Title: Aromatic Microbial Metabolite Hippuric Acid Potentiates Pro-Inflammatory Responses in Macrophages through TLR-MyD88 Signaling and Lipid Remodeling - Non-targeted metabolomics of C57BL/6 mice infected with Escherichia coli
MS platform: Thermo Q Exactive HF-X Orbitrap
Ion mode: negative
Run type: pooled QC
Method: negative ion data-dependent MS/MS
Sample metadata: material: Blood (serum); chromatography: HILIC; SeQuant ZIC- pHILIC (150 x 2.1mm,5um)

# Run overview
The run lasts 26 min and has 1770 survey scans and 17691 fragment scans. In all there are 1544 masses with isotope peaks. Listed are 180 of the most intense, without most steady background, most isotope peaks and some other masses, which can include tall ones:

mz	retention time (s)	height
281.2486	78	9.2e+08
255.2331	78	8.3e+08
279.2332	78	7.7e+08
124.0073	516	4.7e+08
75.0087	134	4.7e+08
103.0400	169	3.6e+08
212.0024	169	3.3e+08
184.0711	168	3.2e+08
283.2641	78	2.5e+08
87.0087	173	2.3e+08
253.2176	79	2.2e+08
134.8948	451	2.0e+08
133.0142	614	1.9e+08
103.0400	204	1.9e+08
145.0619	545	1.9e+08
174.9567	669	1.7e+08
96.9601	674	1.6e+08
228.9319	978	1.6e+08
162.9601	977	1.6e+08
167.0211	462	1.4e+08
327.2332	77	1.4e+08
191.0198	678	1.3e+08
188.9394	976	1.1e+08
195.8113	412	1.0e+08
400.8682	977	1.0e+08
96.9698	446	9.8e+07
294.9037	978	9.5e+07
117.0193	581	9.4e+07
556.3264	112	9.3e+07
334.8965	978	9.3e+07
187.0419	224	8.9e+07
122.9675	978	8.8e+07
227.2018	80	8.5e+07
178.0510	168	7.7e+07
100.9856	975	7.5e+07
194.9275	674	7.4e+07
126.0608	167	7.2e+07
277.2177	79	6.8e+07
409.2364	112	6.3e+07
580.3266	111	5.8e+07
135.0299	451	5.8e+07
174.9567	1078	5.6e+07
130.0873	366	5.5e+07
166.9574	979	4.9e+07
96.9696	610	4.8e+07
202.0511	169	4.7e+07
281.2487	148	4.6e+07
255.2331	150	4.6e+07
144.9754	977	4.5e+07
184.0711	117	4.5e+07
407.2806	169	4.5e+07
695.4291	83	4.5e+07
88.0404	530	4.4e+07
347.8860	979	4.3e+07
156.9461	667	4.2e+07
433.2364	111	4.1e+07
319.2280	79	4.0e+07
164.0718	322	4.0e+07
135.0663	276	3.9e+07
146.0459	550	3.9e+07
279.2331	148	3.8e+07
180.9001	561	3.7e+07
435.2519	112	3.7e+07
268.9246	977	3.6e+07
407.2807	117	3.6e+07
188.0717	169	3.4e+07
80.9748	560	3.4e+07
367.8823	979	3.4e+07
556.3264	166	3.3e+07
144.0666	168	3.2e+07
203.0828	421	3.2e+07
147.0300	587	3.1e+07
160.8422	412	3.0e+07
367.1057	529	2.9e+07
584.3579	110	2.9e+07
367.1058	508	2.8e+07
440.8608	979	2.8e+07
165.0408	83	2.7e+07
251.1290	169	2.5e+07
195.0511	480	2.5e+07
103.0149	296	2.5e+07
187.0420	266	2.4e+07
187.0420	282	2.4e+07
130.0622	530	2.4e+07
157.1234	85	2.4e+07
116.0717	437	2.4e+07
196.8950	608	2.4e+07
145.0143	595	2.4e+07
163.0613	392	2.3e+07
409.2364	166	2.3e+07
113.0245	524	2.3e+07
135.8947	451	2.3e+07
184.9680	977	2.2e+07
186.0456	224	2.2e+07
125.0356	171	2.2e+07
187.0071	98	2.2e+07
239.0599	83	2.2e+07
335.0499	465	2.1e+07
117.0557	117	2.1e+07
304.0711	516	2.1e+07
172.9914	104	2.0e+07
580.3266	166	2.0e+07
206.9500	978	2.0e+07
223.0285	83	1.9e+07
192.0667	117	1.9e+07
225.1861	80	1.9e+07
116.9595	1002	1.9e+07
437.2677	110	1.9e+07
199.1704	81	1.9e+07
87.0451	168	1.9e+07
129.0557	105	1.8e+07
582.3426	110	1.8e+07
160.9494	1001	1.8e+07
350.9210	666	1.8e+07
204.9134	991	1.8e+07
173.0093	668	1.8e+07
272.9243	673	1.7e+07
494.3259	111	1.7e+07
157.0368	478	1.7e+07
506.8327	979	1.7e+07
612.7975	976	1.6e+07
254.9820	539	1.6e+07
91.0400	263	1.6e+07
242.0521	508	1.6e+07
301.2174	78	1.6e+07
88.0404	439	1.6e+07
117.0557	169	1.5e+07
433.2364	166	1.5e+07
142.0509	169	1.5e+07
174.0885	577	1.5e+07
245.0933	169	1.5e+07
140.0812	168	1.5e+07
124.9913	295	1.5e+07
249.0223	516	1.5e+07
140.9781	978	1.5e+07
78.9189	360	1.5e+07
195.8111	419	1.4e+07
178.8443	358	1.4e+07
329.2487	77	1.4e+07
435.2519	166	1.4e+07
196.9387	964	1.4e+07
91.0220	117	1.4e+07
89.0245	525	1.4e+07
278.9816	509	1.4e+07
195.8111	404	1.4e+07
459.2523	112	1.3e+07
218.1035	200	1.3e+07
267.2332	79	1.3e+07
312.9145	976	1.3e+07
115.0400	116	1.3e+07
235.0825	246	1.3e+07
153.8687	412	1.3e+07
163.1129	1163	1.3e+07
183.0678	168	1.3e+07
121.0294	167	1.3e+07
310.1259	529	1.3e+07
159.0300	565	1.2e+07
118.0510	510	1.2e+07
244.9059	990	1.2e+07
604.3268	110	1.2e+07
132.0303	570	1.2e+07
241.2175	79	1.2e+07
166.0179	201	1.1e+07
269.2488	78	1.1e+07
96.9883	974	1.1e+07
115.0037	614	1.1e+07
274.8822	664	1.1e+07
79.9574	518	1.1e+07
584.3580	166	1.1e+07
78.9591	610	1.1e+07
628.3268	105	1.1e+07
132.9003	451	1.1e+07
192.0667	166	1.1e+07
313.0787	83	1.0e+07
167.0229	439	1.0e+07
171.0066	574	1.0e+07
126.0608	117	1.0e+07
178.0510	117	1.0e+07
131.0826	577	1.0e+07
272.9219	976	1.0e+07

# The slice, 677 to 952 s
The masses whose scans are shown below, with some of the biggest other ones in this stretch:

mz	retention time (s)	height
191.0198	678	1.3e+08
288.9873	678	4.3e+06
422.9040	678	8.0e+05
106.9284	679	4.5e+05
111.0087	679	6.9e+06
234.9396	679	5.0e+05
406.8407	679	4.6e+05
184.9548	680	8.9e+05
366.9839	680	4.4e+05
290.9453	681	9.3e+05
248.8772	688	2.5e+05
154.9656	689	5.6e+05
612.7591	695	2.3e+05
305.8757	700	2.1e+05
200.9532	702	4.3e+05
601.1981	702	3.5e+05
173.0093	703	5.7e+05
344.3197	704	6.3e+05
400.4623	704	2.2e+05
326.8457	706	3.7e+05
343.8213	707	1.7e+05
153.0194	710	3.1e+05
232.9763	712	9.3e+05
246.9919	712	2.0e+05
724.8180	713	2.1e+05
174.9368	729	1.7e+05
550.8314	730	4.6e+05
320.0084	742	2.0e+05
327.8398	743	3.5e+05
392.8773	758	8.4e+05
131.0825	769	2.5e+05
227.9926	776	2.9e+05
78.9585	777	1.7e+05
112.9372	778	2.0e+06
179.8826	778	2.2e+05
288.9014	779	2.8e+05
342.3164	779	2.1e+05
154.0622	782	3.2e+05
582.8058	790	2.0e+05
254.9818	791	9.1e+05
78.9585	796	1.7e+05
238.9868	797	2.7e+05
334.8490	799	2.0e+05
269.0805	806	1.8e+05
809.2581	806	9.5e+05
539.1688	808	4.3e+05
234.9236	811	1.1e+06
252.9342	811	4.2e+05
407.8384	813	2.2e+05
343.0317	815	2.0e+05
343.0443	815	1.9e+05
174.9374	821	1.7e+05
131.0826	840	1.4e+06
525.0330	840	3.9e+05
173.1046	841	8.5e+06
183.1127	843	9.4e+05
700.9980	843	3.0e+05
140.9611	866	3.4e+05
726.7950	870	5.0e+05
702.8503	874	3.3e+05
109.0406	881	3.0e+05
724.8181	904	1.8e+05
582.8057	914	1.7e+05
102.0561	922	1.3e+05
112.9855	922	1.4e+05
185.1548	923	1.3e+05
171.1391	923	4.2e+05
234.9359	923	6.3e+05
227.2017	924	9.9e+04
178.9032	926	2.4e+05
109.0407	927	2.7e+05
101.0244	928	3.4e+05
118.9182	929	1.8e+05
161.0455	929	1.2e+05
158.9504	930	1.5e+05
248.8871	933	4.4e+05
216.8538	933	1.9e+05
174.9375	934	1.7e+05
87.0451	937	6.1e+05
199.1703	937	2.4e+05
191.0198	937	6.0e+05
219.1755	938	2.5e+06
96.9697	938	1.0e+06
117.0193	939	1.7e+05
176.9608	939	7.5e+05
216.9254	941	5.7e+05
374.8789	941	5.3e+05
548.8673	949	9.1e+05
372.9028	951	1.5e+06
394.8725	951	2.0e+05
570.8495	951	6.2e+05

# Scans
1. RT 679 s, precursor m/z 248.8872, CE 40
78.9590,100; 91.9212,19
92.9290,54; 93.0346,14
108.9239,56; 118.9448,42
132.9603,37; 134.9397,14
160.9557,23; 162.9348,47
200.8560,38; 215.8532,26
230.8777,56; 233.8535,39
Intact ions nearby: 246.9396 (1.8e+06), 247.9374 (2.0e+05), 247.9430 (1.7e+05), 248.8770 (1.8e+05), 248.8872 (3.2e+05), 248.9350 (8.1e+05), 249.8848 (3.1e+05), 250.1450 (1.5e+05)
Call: Reads as inorganic or metal-containing ion. The spectrum may be mixed.

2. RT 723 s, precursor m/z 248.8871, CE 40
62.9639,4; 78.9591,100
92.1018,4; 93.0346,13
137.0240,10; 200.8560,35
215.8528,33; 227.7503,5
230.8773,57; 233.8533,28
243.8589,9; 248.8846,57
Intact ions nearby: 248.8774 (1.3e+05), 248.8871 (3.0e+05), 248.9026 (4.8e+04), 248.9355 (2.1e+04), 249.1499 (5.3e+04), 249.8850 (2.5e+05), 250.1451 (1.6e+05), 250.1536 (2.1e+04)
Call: Reads as inorganic or metal-containing ion.

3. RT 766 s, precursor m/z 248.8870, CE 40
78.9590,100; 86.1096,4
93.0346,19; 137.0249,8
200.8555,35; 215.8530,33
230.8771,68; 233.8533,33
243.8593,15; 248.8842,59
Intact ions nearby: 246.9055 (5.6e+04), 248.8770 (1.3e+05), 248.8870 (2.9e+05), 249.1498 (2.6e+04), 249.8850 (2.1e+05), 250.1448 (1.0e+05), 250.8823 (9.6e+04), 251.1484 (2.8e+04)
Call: Reads as inorganic or metal-containing ion.

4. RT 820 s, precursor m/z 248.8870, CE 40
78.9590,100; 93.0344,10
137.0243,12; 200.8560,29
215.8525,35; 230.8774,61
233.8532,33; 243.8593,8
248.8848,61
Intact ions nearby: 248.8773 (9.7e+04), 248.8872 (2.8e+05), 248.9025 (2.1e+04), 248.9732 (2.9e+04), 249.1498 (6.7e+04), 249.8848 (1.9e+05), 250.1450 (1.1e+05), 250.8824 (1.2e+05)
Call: Reads as inorganic or metal-containing ion.

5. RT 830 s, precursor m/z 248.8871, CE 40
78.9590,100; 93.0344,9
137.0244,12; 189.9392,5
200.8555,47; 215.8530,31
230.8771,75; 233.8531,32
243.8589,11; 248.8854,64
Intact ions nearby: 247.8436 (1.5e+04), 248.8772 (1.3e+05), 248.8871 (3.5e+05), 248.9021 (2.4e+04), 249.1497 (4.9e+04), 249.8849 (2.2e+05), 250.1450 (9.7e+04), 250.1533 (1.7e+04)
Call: Reads as inorganic or metal-containing ion.

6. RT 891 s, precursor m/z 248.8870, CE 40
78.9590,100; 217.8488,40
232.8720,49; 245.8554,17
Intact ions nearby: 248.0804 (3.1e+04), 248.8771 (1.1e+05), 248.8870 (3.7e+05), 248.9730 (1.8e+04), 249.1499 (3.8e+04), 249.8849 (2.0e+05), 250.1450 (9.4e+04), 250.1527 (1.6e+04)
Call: Reads as inorganic or metal-containing ion.

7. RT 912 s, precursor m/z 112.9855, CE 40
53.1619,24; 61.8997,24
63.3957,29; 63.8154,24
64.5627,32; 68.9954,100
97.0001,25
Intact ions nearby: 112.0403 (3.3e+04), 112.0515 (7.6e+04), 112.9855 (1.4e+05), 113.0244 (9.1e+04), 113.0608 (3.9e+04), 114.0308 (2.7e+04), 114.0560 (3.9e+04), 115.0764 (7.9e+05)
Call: [M-H]- of C2HF3O2, probably Trifluoroacetic acid, O=C(O)C(F)(F)F. Some main peaks are unassigned, so the spectrum may be mixed. The spectrum may be mixed.

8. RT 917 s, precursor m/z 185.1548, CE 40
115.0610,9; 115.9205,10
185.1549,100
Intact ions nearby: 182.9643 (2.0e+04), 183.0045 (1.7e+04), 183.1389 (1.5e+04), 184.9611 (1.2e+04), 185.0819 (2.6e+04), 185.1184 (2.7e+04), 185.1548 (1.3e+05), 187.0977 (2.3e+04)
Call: Ion formula C11H21O2-; adduct and structure open. This scan alone may not settle the call.

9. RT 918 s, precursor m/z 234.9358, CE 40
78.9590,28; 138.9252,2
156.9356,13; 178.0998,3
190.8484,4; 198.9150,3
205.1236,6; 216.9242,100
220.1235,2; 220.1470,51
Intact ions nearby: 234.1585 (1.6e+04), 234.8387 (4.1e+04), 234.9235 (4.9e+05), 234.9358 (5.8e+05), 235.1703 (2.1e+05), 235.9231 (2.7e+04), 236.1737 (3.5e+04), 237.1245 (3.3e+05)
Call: Reads as inorganic or metal-containing ion. The spectrum may be mixed.

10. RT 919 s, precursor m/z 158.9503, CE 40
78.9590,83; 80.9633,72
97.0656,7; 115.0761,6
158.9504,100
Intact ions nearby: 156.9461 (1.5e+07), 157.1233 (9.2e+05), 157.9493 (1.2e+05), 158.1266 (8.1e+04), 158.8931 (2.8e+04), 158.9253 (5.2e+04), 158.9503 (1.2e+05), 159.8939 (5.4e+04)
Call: Reads as inorganic or metal-containing ion.

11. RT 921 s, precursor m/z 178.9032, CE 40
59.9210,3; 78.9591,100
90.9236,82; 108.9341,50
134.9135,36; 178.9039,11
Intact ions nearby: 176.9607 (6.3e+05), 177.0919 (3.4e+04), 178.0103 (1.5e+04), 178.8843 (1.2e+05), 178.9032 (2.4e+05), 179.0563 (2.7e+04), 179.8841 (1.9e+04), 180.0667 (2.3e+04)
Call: Reads as inorganic or metal-containing ion.

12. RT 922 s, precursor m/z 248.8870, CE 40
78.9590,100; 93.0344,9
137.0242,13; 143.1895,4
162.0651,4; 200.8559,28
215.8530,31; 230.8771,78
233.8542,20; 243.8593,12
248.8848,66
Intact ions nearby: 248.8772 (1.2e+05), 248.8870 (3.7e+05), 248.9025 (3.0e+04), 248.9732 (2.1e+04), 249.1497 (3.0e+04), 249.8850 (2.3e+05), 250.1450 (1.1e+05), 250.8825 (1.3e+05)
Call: Reads as inorganic or metal-containing ion.

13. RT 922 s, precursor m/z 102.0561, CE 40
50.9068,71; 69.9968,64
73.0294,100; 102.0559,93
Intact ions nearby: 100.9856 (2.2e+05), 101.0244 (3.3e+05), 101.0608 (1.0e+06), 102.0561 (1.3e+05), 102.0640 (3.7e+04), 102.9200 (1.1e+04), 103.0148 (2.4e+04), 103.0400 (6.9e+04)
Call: Ion C4H8NO2-, likely [M-H]- of C4H9NO2; structure open.

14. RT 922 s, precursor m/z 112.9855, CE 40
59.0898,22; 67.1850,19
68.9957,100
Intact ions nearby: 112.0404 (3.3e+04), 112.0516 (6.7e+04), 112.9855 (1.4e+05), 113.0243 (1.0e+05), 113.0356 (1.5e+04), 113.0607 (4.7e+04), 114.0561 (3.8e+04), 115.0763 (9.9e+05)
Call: Ion C2F3O2-, likely [M-H]- of C2HF3O2; structure open. This scan alone may not settle the call. The spectrum may be mixed.
Chance of each structure for C2HF3O2 [M-H]-:
- 0.36 Trifluoroacetic acid, O=C(O)C(F)(F)F
- 0.04 2,2-difluoro-2-hydroxyacetyl fluoride, O=C(F)C(O)(F)F
- 0.03 3,3,4-trifluorodioxetane, FC1OOC1(F)F
- 0.57 something else
Fragment ions:
- m/z 68.9957 CF3-

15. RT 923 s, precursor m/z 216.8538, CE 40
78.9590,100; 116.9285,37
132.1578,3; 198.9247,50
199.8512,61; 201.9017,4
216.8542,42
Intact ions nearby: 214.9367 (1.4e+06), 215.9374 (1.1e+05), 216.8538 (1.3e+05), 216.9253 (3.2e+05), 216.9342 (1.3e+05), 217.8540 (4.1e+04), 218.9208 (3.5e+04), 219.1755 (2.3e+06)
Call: Reads as inorganic or metal-containing ion. The spectrum may be mixed.

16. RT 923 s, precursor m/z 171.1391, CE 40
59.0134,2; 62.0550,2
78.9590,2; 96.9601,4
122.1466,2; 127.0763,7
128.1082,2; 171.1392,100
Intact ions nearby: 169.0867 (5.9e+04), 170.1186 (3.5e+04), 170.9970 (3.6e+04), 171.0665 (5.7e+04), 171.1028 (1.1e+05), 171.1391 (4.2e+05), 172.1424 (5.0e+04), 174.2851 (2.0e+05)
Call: Ion formula C10H19O2-; adduct and structure open. This scan alone may not settle the call.

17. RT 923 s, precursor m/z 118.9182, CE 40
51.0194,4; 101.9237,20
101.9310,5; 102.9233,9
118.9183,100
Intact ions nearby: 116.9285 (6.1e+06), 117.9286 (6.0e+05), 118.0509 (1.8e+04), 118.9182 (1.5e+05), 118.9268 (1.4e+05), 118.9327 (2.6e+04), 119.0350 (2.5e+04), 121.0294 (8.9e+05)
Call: Reads as inorganic or metal-containing ion. The spectrum may be mixed.

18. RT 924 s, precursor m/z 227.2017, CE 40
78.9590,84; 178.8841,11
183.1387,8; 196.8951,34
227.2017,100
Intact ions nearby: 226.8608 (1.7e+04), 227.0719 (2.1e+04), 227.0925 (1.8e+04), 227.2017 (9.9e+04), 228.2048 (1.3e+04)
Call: Tentative composition C14H27O2-. Some main peaks are unassigned, so the spectrum may be mixed.

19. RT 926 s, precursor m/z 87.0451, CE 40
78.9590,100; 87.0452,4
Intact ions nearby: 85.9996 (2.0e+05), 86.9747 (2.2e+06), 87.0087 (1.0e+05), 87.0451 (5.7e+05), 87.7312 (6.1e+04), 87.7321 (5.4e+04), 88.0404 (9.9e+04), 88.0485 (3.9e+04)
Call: Tentative composition C4H7O2-. Some main peaks are unassigned, so the spectrum may be mixed. The spectrum may be mixed.

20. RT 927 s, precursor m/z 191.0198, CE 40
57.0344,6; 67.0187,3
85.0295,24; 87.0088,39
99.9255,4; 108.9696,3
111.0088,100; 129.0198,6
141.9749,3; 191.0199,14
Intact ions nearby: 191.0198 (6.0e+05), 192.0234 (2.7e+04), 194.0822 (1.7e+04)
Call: Neutral formula C6H8O7 ([M-H]-); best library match Citric acid, SMILES O=C(O)CC(O)(CC(=O)O)C(=O)O. Isomers are not excluded. Class: Organic acids and derivatives / Carboxylic acids and derivatives.
Fragment ions:
- m/z 191.0199 C6H7O7- (precursor)
- m/z 129.0198 C5H5O4-
- m/z 111.0088 C5H3O3-
- m/z 87.0088 C3H3O3-
- m/z 85.0295 C4H5O2-
- m/z 67.0187 C4H3O-
- m/z 57.0344 C3H5O-

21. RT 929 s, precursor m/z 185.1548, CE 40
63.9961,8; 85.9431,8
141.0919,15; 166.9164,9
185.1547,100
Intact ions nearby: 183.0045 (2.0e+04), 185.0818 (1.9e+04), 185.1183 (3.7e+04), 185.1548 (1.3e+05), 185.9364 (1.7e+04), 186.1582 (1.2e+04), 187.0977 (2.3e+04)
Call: Ion C11H21O2-, likely [M-H]- of C11H22O2; structure open.

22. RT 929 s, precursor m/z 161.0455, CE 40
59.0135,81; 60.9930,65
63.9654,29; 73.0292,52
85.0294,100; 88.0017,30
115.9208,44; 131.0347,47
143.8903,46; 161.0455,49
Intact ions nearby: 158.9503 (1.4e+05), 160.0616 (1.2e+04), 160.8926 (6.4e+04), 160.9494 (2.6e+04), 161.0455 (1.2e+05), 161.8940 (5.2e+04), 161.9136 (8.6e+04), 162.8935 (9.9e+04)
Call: Ion formula C6H9O5-; adduct and structure open.
Fragment ions:
- m/z 161.0455 C6H9O5- (precursor)
- m/z 131.0347 C5H7O4-
- m/z 85.0294 C4H5O2-
- m/z 73.0292 C3H5O2-
- m/z 60.9930 CHO3-
- m/z 59.0135 C2H3O2-

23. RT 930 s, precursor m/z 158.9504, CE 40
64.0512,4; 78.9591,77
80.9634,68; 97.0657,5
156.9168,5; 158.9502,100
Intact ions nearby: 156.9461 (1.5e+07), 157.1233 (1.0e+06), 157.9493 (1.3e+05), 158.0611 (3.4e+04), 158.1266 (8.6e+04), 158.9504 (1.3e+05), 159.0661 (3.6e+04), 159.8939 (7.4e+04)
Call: Reads as inorganic or metal-containing ion.

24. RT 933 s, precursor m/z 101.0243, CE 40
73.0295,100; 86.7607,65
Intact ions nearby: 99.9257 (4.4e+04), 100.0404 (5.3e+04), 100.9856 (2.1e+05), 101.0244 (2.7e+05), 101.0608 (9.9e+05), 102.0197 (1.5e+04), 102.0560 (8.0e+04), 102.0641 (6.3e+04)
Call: Tentative composition C4H5O3-. Another ion of the same compound would help confirm this. The spectrum may be mixed.
Fragment ions:
- m/z 73.0295 C3H5O2-

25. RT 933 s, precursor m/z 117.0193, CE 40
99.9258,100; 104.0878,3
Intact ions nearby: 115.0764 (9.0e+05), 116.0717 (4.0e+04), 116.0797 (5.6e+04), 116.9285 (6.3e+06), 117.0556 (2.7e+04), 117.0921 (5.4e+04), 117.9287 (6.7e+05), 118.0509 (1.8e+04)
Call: Tentative composition C4H5O4-. The spectrum may be mixed.

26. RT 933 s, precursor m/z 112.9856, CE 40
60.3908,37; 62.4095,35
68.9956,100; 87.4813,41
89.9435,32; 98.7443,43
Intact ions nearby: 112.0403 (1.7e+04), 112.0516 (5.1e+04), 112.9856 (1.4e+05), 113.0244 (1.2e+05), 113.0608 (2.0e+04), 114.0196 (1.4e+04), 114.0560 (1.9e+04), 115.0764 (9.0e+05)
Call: Ion C2F3O2-, likely [M-H]- of C2HF3O2; structure open. Some main peaks are unassigned, so the spectrum may be mixed.

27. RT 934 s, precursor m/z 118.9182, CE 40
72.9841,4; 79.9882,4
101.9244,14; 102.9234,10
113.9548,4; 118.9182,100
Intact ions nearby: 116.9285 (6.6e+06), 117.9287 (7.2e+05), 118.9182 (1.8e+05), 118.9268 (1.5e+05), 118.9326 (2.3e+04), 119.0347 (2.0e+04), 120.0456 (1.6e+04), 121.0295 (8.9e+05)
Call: Reads as inorganic or metal-containing ion. The spectrum may be mixed.

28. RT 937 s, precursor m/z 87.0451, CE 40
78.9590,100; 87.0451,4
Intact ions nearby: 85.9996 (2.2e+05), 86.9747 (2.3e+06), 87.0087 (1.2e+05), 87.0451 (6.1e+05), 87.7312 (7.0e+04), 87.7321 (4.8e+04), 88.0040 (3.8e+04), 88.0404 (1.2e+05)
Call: Tentative composition C4H7O2-. Some main peaks are unassigned, so the spectrum may be mixed. The spectrum may be mixed.

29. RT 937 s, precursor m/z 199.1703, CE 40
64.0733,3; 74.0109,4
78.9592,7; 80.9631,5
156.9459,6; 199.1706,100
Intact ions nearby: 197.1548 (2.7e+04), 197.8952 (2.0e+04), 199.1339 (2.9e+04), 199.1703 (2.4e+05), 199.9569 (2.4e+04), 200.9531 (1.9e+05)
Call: Tentative composition C12H23O2-.

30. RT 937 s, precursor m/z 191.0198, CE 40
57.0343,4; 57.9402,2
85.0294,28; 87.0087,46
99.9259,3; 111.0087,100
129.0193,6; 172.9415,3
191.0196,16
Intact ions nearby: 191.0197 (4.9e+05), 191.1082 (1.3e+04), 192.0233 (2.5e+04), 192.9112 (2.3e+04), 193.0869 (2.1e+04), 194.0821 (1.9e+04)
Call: [M-H]-, C6H8O7, O=C(O)CC(O)(CC(=O)O)C(=O)O, Citric acid [level 2] Isomers are not excluded. Compound class: Carboxylic acids and derivatives.
Fragment ions:
- m/z 191.0196 C6H7O7- (precursor)
- m/z 129.0193 C5H5O4-
- m/z 111.0087 C5H3O3-
- m/z 87.0087 C3H3O3-
- m/z 85.0294 C4H5O2-
- m/z 57.0343 C3H5O-

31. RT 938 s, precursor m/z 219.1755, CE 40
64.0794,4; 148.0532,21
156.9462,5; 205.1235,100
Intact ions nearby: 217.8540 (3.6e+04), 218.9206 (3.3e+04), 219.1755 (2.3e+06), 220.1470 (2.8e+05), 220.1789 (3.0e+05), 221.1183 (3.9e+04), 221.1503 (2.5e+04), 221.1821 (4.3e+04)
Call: Tentative composition C15H23O-. This scan alone may not settle the call. Some main peaks are unassigned, so the spectrum may be mixed.

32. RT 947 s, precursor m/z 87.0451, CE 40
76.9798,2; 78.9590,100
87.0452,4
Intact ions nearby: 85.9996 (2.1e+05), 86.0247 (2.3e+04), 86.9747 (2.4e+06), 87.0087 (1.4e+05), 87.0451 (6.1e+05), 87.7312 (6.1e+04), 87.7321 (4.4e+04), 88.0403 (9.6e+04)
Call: Tentative composition C4H7O2-. Some main peaks are unassigned, so the spectrum may be mixed. The spectrum may be mixed.

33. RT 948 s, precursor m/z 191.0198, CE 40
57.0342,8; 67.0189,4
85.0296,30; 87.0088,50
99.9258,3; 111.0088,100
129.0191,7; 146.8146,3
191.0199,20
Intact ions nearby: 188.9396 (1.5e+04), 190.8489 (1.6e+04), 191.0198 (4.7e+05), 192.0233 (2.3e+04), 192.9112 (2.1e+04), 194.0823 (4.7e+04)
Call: [M-H]-, C6H8O7, O=C(O)CC(O)(CC(=O)O)C(=O)O, Citric acid [level 2] Stereochemistry is not determined. (Organic acids and derivatives > Carboxylic acids and derivatives).
Fragment ions:
- m/z 191.0199 C6H7O7- (precursor)
- m/z 129.0191 C5H5O4-
- m/z 111.0088 C5H3O3-
- m/z 87.0088 C3H3O3-
- m/z 85.0296 C4H5O2-
- m/z 67.0189 C4H3O-
- m/z 57.0342 C3H5O-

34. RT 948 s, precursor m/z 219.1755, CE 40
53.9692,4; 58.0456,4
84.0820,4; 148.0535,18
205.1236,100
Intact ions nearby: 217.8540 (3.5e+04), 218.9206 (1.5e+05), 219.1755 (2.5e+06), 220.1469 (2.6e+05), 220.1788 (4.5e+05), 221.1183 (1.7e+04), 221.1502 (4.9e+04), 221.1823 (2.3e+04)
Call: Tentative composition C15H23O-. This scan alone may not settle the call. Some main peaks are unassigned, so the spectrum may be mixed.

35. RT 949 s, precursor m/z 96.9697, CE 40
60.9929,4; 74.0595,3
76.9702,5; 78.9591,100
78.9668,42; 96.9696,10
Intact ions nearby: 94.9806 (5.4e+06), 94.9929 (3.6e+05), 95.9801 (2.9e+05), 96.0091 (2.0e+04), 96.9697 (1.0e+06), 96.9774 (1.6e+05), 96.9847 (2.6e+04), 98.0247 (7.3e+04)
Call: Reads as inorganic or metal-containing ion. This scan alone may not settle the call.

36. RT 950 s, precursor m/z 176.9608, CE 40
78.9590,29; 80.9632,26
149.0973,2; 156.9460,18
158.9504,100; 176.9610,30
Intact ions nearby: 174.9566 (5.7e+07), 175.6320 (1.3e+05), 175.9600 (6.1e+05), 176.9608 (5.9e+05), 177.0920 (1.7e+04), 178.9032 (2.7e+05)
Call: Reads as inorganic or metal-containing ion.

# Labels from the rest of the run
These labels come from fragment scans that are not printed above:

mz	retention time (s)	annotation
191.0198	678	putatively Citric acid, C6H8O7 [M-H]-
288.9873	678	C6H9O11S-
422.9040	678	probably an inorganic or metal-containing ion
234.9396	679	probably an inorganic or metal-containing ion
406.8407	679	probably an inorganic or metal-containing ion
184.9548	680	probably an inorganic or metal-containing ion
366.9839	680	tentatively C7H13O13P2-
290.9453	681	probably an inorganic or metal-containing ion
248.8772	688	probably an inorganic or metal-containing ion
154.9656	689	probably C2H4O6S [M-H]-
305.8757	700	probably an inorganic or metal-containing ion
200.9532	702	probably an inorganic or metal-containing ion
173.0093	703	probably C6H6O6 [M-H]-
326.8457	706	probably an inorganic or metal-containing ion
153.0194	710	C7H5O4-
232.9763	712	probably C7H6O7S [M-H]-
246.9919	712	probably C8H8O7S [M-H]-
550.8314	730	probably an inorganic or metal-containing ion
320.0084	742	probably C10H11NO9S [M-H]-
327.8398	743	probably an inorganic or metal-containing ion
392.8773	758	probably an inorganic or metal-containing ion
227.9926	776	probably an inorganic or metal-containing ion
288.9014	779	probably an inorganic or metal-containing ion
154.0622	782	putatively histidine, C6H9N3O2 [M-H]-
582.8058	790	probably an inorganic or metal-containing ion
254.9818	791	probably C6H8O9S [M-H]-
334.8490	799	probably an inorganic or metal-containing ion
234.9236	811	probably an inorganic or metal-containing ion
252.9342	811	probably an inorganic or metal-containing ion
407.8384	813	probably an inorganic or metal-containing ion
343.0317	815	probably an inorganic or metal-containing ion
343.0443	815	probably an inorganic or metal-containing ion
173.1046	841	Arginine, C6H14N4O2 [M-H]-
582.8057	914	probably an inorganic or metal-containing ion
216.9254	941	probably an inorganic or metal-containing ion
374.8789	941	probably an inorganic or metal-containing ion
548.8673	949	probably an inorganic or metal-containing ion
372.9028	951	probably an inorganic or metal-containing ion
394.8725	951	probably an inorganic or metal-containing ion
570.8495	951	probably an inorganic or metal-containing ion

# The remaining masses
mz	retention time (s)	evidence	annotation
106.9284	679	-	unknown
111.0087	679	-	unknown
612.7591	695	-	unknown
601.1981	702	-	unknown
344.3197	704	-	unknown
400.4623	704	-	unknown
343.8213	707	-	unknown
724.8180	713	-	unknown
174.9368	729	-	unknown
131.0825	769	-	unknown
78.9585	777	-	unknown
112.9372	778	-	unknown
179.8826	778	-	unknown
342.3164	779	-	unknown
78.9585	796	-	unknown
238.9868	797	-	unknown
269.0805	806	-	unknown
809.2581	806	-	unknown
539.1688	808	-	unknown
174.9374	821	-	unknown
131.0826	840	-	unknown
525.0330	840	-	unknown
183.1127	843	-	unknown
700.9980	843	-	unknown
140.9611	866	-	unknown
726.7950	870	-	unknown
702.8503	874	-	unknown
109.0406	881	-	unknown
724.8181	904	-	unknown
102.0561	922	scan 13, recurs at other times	probably C4H9NO2 [M-H]- (perhaps background, or a peak's tail)
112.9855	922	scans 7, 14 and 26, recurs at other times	likely Trifluoroacetic acid, C2HF3O2 [M-H]- (the spectrum may be mixed), usually a lab contaminant (perhaps background, or a peak's tail)
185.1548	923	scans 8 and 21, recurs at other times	probably C11H22O2 [M-H]- (perhaps background, or a peak's tail)
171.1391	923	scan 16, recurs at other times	probably C10H19O2- (perhaps background, or a peak's tail)
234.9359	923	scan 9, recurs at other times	probably an inorganic or metal-containing ion (perhaps background, or a peak's tail)
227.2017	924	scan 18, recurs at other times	tentatively C14H27O2- (the spectrum may be mixed) (perhaps background, or a peak's tail)
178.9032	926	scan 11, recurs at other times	probably an inorganic or metal-containing ion (perhaps background, or a peak's tail)
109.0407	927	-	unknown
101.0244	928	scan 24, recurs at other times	tentatively C4H5O3- (the spectrum may be mixed) (perhaps background, or a peak's tail)
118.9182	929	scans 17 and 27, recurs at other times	probably an inorganic or metal-containing ion (perhaps background, or a peak's tail)
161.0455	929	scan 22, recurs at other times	C6H9O5- (perhaps background, or a peak's tail)
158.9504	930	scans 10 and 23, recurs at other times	probably an inorganic or metal-containing ion (perhaps background, or a peak's tail)
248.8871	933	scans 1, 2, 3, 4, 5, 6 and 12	probably an inorganic or metal-containing ion
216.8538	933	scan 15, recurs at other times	probably an inorganic or metal-containing ion (perhaps background, or a peak's tail)
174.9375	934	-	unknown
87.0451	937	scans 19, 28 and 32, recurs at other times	tentatively C4H7O2- (the spectrum may be mixed) (perhaps background, or a peak's tail)
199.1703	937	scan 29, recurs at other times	tentatively C12H23O2- (perhaps background, or a peak's tail)
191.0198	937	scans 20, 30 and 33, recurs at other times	putatively Citric acid, C6H8O7 [M-H]- (perhaps background, or a peak's tail)
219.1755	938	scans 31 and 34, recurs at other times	tentatively C15H23O- (the spectrum may be mixed) (perhaps background, or a peak's tail)
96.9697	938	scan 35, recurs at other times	probably an inorganic or metal-containing ion (perhaps background, or a peak's tail)
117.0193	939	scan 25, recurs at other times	tentatively C4H5O4- (the spectrum may be mixed) (perhaps background, or a peak's tail)
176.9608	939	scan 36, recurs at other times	probably an inorganic or metal-containing ion (perhaps background, or a peak's tail)